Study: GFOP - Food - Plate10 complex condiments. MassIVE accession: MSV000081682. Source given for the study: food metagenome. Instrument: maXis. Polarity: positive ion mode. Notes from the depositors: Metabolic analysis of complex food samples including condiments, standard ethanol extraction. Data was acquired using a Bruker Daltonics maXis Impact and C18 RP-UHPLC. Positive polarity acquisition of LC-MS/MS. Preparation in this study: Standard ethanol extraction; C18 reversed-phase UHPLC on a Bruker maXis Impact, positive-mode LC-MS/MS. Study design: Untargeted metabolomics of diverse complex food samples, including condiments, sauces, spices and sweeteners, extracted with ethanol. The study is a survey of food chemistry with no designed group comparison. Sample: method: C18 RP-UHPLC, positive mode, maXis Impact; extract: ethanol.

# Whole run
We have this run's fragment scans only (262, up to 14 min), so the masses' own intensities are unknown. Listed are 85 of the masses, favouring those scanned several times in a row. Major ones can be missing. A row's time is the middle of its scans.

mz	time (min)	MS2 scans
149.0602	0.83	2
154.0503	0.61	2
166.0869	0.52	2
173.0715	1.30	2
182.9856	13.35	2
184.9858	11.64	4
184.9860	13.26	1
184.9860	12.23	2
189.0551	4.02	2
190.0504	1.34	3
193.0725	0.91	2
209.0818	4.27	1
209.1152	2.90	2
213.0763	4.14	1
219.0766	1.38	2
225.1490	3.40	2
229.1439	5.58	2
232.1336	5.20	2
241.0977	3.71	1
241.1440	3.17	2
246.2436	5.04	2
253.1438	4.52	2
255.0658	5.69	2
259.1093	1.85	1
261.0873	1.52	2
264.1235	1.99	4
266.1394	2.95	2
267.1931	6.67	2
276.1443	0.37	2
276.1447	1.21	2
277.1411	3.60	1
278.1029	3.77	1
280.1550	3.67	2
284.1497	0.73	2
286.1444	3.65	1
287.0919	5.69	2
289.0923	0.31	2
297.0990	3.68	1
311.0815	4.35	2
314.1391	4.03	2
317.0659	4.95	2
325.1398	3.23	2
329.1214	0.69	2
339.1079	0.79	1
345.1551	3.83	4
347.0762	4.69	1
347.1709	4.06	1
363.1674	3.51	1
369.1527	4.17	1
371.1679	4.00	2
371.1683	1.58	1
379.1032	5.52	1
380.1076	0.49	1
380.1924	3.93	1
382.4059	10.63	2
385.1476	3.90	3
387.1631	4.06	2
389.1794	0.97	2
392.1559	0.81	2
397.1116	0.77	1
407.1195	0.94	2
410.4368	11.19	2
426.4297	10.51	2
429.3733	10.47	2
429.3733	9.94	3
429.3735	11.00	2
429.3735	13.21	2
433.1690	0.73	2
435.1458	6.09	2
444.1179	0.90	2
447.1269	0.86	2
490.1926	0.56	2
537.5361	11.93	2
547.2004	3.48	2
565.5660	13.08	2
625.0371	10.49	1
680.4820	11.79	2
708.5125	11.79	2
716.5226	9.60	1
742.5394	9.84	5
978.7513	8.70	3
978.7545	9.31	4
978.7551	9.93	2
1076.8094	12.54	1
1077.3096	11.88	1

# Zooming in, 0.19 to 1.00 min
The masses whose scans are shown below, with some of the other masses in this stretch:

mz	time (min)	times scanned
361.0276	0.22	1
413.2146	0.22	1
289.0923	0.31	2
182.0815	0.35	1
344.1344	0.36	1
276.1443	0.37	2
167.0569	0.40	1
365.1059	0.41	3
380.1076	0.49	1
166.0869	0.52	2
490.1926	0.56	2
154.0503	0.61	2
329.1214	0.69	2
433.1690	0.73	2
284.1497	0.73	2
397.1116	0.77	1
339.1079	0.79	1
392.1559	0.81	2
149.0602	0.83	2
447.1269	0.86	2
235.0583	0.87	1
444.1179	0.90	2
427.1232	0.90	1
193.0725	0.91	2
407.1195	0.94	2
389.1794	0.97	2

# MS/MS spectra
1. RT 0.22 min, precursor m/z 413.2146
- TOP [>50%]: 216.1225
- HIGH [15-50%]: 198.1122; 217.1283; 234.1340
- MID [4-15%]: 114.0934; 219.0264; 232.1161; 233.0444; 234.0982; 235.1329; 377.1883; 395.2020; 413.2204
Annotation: Unknown.

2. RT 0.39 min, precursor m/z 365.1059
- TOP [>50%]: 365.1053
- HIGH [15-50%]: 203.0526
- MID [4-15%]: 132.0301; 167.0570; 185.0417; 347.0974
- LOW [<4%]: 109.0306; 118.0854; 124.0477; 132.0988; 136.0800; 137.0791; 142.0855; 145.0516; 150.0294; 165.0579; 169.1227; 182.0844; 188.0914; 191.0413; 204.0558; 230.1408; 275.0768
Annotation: Likely formula C12H22O11 ([M+Na]+, ion C12H22NaO11+).

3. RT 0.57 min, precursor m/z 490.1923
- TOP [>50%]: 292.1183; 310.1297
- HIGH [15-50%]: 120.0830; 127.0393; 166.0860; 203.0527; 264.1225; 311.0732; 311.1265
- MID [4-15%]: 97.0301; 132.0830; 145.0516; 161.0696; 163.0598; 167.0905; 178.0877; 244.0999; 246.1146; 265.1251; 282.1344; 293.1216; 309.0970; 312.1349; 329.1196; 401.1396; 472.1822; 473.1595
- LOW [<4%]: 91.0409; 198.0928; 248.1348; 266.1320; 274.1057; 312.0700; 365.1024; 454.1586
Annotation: Losses from the precursor: H2O to 472.1822, C6H12O6 to 310.1297, C12H20O10 to 166.0860. By mass alone: 145.0516 C7H5N4+, 127.0393 C6H7O3+.

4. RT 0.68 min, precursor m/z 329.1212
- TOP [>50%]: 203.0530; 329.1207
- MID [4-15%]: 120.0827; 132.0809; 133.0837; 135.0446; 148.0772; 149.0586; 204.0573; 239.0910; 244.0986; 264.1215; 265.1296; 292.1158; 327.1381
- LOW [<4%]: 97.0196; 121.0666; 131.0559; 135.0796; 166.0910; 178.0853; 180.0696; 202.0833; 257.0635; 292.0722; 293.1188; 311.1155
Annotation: Losses from the precursor: C6H12O6 to 149.0586. By mass alone: 132.0809 C9H10N+.

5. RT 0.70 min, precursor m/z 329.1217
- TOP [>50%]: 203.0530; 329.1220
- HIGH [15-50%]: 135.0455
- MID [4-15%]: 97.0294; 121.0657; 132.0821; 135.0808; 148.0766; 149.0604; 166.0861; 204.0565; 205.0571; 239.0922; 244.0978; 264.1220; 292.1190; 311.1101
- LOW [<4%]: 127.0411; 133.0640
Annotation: By mass alone: 135.0808 C9H11O+, 121.0657 C8H9O+.

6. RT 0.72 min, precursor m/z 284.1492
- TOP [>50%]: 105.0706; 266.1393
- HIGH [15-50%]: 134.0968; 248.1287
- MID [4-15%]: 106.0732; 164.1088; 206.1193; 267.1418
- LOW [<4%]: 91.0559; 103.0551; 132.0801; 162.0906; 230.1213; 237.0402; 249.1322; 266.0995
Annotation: Likely formula C14H21NO5 ([M+H]+, ion C14H22NO5+).
Peak assignments:
105.0706 C8H9+
134.0968 C9H12N+
248.1287 C14H18NO3+ (2 H2O lost)
266.1393 C14H20NO4+ (H2O lost)
Ranked candidates for C14H21NO5 [M+H]+:
3,4,5,6-tetrahydroxy-2-(2-phenylethylamino)hexanal, O=CC(NCCc1ccccc1)C(O)C(O)C(O)CO, p=14%
OCC1OC(O)(CNCCc2ccccc2)C(O)C1O (in silico), p=5%
OC1COC(O)(CNCCc2ccccc2)C(O)C1O (in silico), p=5%
OCC1(O)OC(CNCCc2ccccc2)C(O)C1O, p=3%
something else, p=73%

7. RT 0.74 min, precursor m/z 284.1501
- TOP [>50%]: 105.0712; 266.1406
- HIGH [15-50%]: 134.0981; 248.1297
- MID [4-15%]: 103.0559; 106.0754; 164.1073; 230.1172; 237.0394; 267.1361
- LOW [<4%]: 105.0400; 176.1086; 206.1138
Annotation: Composition C14H22NO5+; not identified further. This scan alone may not settle the call.

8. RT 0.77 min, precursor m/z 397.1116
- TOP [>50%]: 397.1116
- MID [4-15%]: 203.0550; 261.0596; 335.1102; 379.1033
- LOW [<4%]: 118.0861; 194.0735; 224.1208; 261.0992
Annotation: Likely formula C16H22O10 ([M+Na]+, ion C16H22NaO10+). Another ion of the same compound would help confirm this.
Peak assignments:
194.0735 C14H10O+•
203.0550 C8H11O6+
261.0596 C8H14NaO8+
335.1102 C15H20NaO7+ (CH2O3 lost)
397.1116 precursor

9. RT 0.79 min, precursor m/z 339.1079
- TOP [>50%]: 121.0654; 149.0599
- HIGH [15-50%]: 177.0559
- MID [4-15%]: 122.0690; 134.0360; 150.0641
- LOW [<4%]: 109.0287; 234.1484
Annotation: Composition C16H19O8+; not identified further.
Peak assignments:
121.0654 C8H9O+
149.0599 C9H9O2+
177.0559 C10H9O3+

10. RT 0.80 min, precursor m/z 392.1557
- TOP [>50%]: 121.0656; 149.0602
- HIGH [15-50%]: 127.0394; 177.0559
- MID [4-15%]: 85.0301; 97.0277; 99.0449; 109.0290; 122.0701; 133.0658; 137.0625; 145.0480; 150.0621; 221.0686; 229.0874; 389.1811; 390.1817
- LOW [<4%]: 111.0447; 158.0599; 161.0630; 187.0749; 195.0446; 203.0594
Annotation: Elutes with scan 8, and together they fit one molecule, C16H22O10, as [M+Na]+ there and [M+NH4]+ here. [M+NH4]+ of C16H22O10; a weak lead is Geniposidic acid, O=C(O)C1=COC(OC2OC(CO)C(O)C(O)C2O)C2C(CO)=CCC12 or something close to it.
Peak assignments:
99.0449 C5H7O2+
109.0290 C6H5O2+
121.0656 C8H9O+
127.0394 C6H7O3+
133.0658 C9H9O+
149.0602 C9H9O2+
177.0559 C10H9O3+
229.0874 C14H13O3+
Ranked candidates for C16H22O10 [M+NH4]+:
Geniposidic acid, O=C(O)C1=COC(OC2OC(CO)C(O)C(O)C2O)C2C(CO)=CCC12, p=15%
something else, p=85%

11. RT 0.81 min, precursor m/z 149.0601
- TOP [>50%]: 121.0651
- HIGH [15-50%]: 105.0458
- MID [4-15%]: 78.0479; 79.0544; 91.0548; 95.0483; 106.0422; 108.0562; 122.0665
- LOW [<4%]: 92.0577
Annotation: Best ion formula, uncertain: C9H9O2+.
Peak assignments:
79.0544 C6H7+ (C3H2O2 lost)
91.0548 C7H7+ (C2H2O2 lost)
121.0651 C8H9O+ (CO lost)

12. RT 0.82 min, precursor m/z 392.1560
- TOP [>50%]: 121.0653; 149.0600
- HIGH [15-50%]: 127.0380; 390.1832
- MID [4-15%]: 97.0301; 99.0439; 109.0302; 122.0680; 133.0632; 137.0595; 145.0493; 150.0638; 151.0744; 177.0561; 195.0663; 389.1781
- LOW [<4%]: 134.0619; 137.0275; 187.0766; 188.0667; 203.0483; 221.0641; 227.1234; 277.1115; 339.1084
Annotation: Appears at about the same time as scan 8, and together they fit one molecule, C16H22O10, as [M+Na]+ there and [M+NH4]+ here. Without that clue: By mass alone: 121.0653 C8H9O+, 99.0439 C5H7O2+. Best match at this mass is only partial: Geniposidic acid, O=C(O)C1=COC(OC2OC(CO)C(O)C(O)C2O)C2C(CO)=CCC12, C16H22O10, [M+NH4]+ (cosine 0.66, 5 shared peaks).

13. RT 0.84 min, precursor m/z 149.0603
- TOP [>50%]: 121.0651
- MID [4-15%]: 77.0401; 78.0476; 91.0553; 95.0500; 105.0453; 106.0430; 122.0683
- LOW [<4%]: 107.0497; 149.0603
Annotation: Best ion formula, uncertain: C9H9O2+.
Peak assignments:
78.0476 C6H6+•
91.0553 C7H7+ (C2H2O2 lost)
95.0500 C6H7O+ (C3H2O lost)
121.0651 C8H9O+ (CO lost)
149.0603 precursor

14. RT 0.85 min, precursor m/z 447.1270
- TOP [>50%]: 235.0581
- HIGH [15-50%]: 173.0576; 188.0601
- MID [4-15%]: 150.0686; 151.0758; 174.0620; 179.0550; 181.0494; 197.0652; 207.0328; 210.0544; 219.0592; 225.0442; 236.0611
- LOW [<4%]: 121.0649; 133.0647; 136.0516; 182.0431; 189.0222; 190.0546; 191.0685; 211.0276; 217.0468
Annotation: Best ion formula, uncertain: C20H24NaO10+.
Peak assignments:
151.0758 C9H11O2+
173.0576 C9H10NaO2+
179.0550 C6H11O6+
181.0494 C9H9O4+
197.0652 C6H13O7+
235.0581 C10H12NaO5+

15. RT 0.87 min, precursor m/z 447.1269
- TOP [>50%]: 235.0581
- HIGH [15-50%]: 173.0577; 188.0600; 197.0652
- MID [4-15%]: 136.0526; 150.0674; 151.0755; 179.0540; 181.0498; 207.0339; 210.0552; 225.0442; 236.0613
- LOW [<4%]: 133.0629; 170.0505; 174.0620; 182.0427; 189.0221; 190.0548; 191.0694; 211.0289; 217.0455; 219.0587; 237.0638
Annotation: Best ion formula, uncertain: C20H24NaO10+.
Peak assignments:
151.0755 C9H11O2+
173.0577 C9H10NaO2+
181.0498 C9H9O4+
197.0652 C6H13O7+
235.0581 C10H12NaO5+

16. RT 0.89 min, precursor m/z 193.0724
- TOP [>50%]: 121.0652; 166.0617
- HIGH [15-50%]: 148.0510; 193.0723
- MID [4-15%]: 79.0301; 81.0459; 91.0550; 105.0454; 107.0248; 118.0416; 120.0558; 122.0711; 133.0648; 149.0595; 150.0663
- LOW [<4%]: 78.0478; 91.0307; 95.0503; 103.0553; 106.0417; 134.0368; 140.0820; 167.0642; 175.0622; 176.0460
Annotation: Composition C8H9N4O2+; not identified further.

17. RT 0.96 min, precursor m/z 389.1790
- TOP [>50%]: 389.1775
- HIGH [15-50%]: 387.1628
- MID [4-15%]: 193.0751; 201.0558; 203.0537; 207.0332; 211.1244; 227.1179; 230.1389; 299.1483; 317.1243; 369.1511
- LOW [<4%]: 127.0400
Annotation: Best ion formula, uncertain: C16H30NaO9+.

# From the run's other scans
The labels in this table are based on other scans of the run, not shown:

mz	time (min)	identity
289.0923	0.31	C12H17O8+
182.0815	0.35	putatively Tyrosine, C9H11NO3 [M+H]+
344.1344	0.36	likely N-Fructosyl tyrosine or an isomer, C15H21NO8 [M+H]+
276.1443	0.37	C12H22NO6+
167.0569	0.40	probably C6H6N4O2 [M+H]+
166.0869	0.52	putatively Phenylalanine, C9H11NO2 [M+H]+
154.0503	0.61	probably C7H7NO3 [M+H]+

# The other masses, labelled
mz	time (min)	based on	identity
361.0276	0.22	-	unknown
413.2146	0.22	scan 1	unknown
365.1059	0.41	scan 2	probably C12H22O11 [M+Na]+
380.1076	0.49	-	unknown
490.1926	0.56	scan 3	unknown
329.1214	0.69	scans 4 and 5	unknown
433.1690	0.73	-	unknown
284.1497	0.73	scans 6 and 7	probably C14H21NO5 [M+H]+
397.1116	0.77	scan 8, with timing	probably [M+Na]+ of the molecule that gives 392.1559 (tentatively Geniposidic acid or an isomer)
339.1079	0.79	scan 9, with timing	probably [M+H-2H2O]+ of the molecule that gives 392.1559 (tentatively Geniposidic acid or an isomer)
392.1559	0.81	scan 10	tentatively Geniposidic acid or an isomer, C16H22O10 [M+NH4]+
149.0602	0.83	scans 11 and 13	tentatively C9H9O2+
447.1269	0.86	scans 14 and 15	tentatively C20H24NaO10+
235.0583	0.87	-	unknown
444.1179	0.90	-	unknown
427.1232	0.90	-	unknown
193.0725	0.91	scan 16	probably C8H9N4O2+
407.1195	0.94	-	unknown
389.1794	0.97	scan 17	tentatively C16H30NaO9+

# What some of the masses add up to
- At 0.81 min, 3 masses probably come from one molecule, tentatively Geniposidic acid or an isomer (C16H22O10): 392.1559 [M+NH4]+, 397.1116 [M+Na]+ and 339.1079 [M+H-2H2O]+.